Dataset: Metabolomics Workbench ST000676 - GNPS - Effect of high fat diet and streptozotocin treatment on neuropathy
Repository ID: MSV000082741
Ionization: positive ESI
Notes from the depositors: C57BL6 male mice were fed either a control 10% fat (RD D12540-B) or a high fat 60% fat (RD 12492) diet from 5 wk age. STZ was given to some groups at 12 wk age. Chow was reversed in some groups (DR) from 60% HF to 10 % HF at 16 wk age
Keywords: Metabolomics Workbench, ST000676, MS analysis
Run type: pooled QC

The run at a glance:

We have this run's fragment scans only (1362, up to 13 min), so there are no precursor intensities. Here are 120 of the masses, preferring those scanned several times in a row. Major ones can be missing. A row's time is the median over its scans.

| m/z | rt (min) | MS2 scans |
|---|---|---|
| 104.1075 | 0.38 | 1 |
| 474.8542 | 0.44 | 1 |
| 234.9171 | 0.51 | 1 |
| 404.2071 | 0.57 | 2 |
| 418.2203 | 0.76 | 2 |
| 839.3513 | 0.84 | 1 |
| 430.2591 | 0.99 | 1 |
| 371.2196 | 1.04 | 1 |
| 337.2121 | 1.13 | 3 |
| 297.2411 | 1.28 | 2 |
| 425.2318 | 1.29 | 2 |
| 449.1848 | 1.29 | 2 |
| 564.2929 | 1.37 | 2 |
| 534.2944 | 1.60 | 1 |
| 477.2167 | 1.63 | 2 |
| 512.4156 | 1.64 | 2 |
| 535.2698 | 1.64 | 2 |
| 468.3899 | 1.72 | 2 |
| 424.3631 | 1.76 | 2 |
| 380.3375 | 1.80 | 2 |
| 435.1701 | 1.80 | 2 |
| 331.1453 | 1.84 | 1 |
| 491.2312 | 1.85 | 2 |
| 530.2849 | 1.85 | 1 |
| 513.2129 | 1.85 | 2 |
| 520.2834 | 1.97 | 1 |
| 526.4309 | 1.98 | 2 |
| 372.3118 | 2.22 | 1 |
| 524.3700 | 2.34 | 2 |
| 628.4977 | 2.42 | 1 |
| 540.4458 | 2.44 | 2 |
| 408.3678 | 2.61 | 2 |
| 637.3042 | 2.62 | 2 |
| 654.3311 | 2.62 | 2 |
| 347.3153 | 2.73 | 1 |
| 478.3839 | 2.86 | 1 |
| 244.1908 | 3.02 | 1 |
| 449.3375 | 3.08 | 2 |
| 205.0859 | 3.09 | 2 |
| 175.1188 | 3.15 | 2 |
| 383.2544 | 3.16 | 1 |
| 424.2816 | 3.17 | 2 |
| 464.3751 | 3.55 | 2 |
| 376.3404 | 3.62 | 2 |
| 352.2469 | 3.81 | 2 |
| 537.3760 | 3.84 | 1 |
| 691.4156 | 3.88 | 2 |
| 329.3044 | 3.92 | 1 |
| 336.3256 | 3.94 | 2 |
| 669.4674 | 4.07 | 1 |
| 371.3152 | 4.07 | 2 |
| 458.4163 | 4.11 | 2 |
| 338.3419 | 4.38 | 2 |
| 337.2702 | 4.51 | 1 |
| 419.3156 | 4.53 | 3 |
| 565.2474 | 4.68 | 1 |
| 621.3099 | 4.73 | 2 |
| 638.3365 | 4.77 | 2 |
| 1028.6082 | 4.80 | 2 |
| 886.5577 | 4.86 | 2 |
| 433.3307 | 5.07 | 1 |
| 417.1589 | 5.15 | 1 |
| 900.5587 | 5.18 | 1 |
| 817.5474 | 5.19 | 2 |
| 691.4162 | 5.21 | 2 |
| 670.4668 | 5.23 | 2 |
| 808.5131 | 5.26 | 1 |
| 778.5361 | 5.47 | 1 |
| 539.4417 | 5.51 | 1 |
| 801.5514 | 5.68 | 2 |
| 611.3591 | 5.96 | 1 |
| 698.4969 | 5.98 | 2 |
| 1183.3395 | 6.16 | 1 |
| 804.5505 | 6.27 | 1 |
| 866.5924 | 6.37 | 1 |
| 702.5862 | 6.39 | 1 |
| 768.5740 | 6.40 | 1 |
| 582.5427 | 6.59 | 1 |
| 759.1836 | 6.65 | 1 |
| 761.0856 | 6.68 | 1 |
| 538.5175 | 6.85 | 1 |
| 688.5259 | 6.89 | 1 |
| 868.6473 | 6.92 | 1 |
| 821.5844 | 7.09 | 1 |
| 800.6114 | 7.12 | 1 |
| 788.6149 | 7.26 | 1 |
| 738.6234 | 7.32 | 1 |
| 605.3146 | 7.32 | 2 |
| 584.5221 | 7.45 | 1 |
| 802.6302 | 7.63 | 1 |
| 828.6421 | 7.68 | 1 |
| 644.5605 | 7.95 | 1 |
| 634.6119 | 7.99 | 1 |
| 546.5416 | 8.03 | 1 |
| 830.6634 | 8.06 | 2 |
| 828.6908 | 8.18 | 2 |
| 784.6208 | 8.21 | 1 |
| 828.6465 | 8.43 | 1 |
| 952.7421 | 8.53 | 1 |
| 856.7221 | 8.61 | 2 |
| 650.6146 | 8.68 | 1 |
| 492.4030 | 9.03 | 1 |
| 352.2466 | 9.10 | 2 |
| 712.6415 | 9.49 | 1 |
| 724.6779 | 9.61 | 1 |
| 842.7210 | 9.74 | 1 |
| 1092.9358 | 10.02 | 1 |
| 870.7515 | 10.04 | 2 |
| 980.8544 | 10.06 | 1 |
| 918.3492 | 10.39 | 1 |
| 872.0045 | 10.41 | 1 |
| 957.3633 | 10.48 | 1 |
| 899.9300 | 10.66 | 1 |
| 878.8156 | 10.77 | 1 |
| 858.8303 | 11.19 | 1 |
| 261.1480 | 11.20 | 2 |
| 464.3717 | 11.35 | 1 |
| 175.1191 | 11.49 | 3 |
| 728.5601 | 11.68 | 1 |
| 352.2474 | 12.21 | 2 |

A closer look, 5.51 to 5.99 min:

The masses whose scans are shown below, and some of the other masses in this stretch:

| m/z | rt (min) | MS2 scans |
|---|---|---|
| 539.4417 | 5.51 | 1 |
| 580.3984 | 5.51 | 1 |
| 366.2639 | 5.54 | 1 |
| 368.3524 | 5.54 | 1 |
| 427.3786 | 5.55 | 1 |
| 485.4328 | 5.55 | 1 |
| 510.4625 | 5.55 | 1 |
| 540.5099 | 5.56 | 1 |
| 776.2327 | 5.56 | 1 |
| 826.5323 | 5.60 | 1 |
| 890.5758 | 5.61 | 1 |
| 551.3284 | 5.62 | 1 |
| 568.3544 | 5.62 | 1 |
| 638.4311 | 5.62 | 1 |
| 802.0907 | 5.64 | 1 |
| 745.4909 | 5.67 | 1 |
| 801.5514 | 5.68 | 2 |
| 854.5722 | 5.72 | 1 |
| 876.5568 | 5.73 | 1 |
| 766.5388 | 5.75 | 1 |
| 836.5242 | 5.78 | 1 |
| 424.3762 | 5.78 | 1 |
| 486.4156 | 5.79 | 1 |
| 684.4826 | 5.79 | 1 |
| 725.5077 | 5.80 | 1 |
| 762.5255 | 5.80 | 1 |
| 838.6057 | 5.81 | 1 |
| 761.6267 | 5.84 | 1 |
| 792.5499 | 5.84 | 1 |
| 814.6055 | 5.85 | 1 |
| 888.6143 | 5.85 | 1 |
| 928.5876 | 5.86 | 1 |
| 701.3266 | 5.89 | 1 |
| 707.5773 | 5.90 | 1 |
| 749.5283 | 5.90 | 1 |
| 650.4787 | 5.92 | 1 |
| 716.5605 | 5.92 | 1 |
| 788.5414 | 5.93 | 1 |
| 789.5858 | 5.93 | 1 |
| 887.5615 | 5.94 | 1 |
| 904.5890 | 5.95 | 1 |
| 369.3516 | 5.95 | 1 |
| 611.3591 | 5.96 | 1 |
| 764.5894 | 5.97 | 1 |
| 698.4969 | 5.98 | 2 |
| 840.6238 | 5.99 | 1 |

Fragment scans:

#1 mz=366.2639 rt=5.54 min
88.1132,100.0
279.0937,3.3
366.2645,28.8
Tentative composition C21H36NO4+. Estimated probability 0.85.

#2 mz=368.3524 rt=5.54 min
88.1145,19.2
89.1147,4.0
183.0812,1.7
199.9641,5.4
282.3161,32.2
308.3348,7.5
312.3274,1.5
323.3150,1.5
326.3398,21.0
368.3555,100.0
Ion formula C23H46NO2+; adduct and structure open. This scan alone may not settle the call. Estimated probability 0.96.

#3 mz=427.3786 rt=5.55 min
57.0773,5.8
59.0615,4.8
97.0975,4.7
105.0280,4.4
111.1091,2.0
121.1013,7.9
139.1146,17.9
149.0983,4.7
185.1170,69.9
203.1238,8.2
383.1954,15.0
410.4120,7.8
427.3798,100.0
Likely formula C26H50O4 ([M+H]+, ion C26H51O4+). This scan alone may not settle the call. Estimated probability 0.87.

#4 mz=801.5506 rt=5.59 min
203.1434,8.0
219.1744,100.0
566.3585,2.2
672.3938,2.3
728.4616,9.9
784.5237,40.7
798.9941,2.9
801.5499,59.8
Losses from the precursor: NH3 to 784.5237. Tentatively Irganox 3114, CC(C)(C)c1cc(Cn2c(=O)n(Cc3cc(C(C)(C)C)c(O)c(C(C)(C)C)c3)c(=O)n(Cc3cc(C(C)(C)C)c(O)c(C(C)(C)C)c3)c2=O)cc(C(C)(C)C)c1O (C48H69N3O6, [M+NH4]+). Estimated probability 0.66. Class: Benzene and substituted derivatives.
Possible structures for C48H69N3O6 [M+NH4]+ (probability): Irganox 3114, CC(C)(C)c1cc(Cn2c(=O)n(Cc3cc(C(C)(C)C)c(O)c(C(C)(C)C)c3)c(=O)n(Cc3cc(C(C)(C)C)c(O)c(C(C)(C)C)c3)c2=O)cc(C(C)(C)C)c1O 66%; none of these 34%

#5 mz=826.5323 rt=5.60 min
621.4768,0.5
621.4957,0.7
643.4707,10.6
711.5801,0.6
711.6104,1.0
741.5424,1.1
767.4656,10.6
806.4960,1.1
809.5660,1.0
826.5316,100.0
Likely formula C46H78NO8P ([M+Na]+, ion C46H78NNaO8P+). Estimated probability 0.95. Class: Glycerophospholipids.

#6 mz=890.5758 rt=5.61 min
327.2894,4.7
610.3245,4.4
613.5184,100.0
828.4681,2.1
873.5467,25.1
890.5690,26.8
Lipid: PI 37:4 (C46H81O13P, [M+NH4]+).

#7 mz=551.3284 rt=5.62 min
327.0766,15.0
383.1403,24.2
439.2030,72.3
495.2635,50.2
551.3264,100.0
Tentatively bis(2,4-ditert-butylphenyl) phenyl phosphate, CC(C)(C)c1ccc(OP(=O)(Oc2ccccc2)Oc2ccc(C(C)(C)C)cc2C(C)(C)C)c(C(C)(C)C)c1 (C34H47O4P, [M+H]+). Estimated probability 0.55.
Possible structures for C34H47O4P [M+H]+ (probability): bis(2,4-ditert-butylphenyl) phenyl phosphate, CC(C)(C)c1ccc(OP(=O)(Oc2ccccc2)Oc2ccc(C(C)(C)C)cc2C(C)(C)C)c(C(C)(C)C)c1 55%; none of these 45%

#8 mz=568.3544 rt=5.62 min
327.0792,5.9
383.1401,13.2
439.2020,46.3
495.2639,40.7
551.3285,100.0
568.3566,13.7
Elutes with scan 7, and the two masses fit one molecule, C34H47O4P, as [M+H]+ there and [M+NH4]+ here. The ion is then C34H51NO4P+.
Possible structures for C34H47O4P [M+NH4]+ (probability): bis(2,4-ditert-butylphenyl) phenyl phosphate, CC(C)(C)c1ccc(OP(=O)(Oc2ccccc2)Oc2ccc(C(C)(C)C)cc2C(C)(C)C)c(C(C)(C)C)c1 22%; CC(C)(C)c1ccc(OP(=O)(Oc2ccc(C(C)(C)C)cc2)Oc2ccc(C(C)(C)C)cc2C(C)(C)C)cc1 (in silico) 12%; none of these 66%

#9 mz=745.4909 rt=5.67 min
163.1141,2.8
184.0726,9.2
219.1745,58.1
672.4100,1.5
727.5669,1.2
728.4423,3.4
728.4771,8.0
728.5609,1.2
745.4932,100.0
Tentatively CC(C)(C)c1cc(Cn2c(=O)n(Cc3cc(C(C)(C)C)c(O)c(C(C)(C)C)c3)c(=O)n(Cc3cc(C(C)(C)C)c(O)c(C(C)(C)C)c3)c2=O)ccc1O (C44H61N3O6, [M+NH4]+). This scan alone may not settle the call. Estimated probability 0.59.
Possible structures for C44H61N3O6 [M+NH4]+ (probability): CC(C)(C)c1cc(Cn2c(=O)n(Cc3cc(C(C)(C)C)c(O)c(C(C)(C)C)c3)c(=O)n(Cc3cc(C(C)(C)C)c(O)c(C(C)(C)C)c3)c2=O)ccc1O 59%; none of these 41%

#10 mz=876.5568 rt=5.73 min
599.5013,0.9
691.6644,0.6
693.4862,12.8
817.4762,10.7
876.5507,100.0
Likely formula C50H80NO8P ([M+Na]+, ion C50H80NNaO8P+). Estimated probability 0.91.

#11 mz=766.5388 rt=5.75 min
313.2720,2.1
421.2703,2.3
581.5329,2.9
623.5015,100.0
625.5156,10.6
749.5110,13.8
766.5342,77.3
Losses from the precursor: NH3 to 749.5110. Tentative composition C43H77NO8P+. Estimated probability 0.65.

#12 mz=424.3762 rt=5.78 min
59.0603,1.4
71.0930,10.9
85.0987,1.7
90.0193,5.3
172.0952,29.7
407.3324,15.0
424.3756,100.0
Tentative composition C26H50NO3+. This scan alone may not settle the call.

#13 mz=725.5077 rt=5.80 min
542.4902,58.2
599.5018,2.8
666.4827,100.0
Tentative composition C41H74O8P+. This scan alone may not settle the call.

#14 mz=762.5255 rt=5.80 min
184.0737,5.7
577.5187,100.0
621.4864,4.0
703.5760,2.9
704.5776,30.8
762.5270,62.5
PS 34:1, C40H76NO10P, [M+H]+; phosphatidylserine by its class-specific fragments.

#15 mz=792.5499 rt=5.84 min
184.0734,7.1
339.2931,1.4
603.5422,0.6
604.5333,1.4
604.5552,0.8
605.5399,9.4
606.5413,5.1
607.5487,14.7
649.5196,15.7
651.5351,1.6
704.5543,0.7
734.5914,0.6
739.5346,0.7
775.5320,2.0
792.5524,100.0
Losses from the precursor: C2H8NO4P to 651.5351. Tentative composition C45H79NO8P+. The call may need more than this one scan. Estimated probability 0.62.

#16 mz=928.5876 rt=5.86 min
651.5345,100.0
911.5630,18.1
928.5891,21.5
Losses from the precursor: NH3 to 911.5630. A weak lead: PI 40:6, C49H83O13P, [M+NH4]+. Estimated probability 0.58.

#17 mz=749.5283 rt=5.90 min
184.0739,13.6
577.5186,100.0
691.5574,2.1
Likely formula C40H77O10P ([M+H]+, ion C40H78O10P+). This scan alone may not settle the call. Estimated probability 0.87.

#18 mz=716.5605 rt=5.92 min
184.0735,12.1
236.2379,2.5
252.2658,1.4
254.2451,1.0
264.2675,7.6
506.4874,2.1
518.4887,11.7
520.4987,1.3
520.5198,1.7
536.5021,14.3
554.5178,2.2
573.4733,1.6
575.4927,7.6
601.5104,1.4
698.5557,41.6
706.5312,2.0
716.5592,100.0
Losses from the precursor: C6H12O6 to 536.5021. Formula: undetermined. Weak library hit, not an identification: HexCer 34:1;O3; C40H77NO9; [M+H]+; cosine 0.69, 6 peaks.

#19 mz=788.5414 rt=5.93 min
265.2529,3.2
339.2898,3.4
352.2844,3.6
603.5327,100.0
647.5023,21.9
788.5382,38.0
[M+H]+ of PS 36:2, C42H78NO10P (rule-based lipid annotation).

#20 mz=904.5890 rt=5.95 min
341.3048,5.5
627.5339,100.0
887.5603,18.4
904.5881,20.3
Likely formula C47H83O13P ([M+NH4]+, ion C47H87NO13P+). Estimated probability 0.99. Class: Glycerophospholipids.

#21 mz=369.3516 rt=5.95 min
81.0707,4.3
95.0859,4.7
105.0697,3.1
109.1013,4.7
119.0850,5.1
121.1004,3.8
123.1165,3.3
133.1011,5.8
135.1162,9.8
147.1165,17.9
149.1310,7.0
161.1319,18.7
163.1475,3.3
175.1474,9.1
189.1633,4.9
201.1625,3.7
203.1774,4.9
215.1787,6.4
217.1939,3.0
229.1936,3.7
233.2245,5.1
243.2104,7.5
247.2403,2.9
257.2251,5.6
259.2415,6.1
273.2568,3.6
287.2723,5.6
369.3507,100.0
Ion formula C27H45+; adduct and structure open. Estimated probability 1.00. Class: Steroids and steroid derivatives.

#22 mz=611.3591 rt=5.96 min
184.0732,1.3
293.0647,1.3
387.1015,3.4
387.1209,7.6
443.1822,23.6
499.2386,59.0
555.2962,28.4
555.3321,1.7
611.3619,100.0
Losses from the precursor: C4H8 to 555.2962. Tentative composition C28H52N4NaO9+. This scan alone may not settle the call.

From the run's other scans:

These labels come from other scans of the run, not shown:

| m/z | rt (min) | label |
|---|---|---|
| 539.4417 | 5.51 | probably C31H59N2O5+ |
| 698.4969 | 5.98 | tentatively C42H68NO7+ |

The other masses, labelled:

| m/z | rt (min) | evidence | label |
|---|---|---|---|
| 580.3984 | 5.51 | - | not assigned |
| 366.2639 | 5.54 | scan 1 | tentatively C21H36NO4+ |
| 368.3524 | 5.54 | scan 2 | probably C23H46NO2+ |
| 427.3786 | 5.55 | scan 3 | probably C26H50O4 [M+H]+ |
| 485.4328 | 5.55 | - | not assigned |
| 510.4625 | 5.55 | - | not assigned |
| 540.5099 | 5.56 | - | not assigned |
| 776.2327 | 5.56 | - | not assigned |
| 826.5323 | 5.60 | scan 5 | probably C46H78NO8P [M+Na]+ |
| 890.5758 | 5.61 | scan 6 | PI 37:4, C46H81O13P [M+NH4]+ |
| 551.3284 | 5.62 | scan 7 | tentatively bis(2,4-ditert-butylphenyl) phenyl phosphate, C34H47O4P [M+H]+, usually a lab contaminant |
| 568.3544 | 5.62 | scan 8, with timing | probably [M+NH4]+ of the molecule that gives 551.3284 (tentatively bis(2,4-ditert-butylphenyl) phenyl phosphate), usually a lab contaminant |
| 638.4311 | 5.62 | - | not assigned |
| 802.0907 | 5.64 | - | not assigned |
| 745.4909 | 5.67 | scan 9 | tentatively CC(C)(C)c1cc(Cn2c(=O)n(Cc3cc(C(C)(C)C)c(O)c(C(C)(C)C)c3)c(=O)n(Cc3cc(C(C)(C)C)c(O)c(C(C)(C)C)c3)c2=O)ccc1O, C44H61N3O6 [M+NH4]+, usually a lab contaminant |
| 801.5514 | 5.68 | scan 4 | tentatively Irganox 3114, C48H69N3O6 [M+NH4]+, usually a lab contaminant |
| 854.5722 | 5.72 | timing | probably [M+H]+ of the molecule that gives 876.5568 (C50H80NO8P) |
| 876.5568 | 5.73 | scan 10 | probably C50H80NO8P [M+Na]+ |
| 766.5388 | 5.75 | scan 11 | tentatively C43H77NO8P+ |
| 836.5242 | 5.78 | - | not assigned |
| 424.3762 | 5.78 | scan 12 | tentatively C26H50NO3+ |
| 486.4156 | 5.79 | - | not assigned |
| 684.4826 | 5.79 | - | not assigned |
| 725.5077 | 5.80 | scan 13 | tentatively C41H74O8P+ |
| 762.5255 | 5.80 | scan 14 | PS 34:1, C40H76NO10P [M+H]+ |
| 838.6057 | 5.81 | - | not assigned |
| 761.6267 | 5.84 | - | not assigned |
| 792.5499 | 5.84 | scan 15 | tentatively C45H79NO8P+ |
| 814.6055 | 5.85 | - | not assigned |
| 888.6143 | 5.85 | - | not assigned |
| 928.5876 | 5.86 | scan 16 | tentatively PI 40:6, C49H83O13P [M+NH4]+ |
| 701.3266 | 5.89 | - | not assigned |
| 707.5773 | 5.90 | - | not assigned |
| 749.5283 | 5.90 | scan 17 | probably C40H77O10P [M+H]+ |
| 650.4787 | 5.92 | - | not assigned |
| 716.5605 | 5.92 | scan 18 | not assigned |
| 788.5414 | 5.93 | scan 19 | PS 36:2, C42H78NO10P [M+H]+ |
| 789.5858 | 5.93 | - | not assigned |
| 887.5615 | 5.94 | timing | probably [M+H]+ of the molecule that gives 904.5890 (C47H83O13P) |
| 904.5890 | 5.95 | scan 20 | probably C47H83O13P [M+NH4]+ |
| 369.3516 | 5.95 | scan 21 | C27H45+ |
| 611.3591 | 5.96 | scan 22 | tentatively C28H52N4NaO9+ |
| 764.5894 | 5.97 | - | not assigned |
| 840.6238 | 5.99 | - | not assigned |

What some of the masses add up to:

- At 5.62 min, 2 masses probably come from one molecule, tentatively bis(2,4-ditert-butylphenyl) phenyl phosphate (C34H47O4P), usually a lab contaminant: 551.3284 [M+H]+ and 568.3544 [M+NH4]+.
- At 5.73 min, 2 masses probably come from one molecule, C50H80NO8P: 876.5568 [M+Na]+ and 854.5722 [M+H]+.
- At 5.95 min, 2 masses probably come from one molecule, C47H83O13P: 904.5890 [M+NH4]+ and 887.5615 [M+H]+.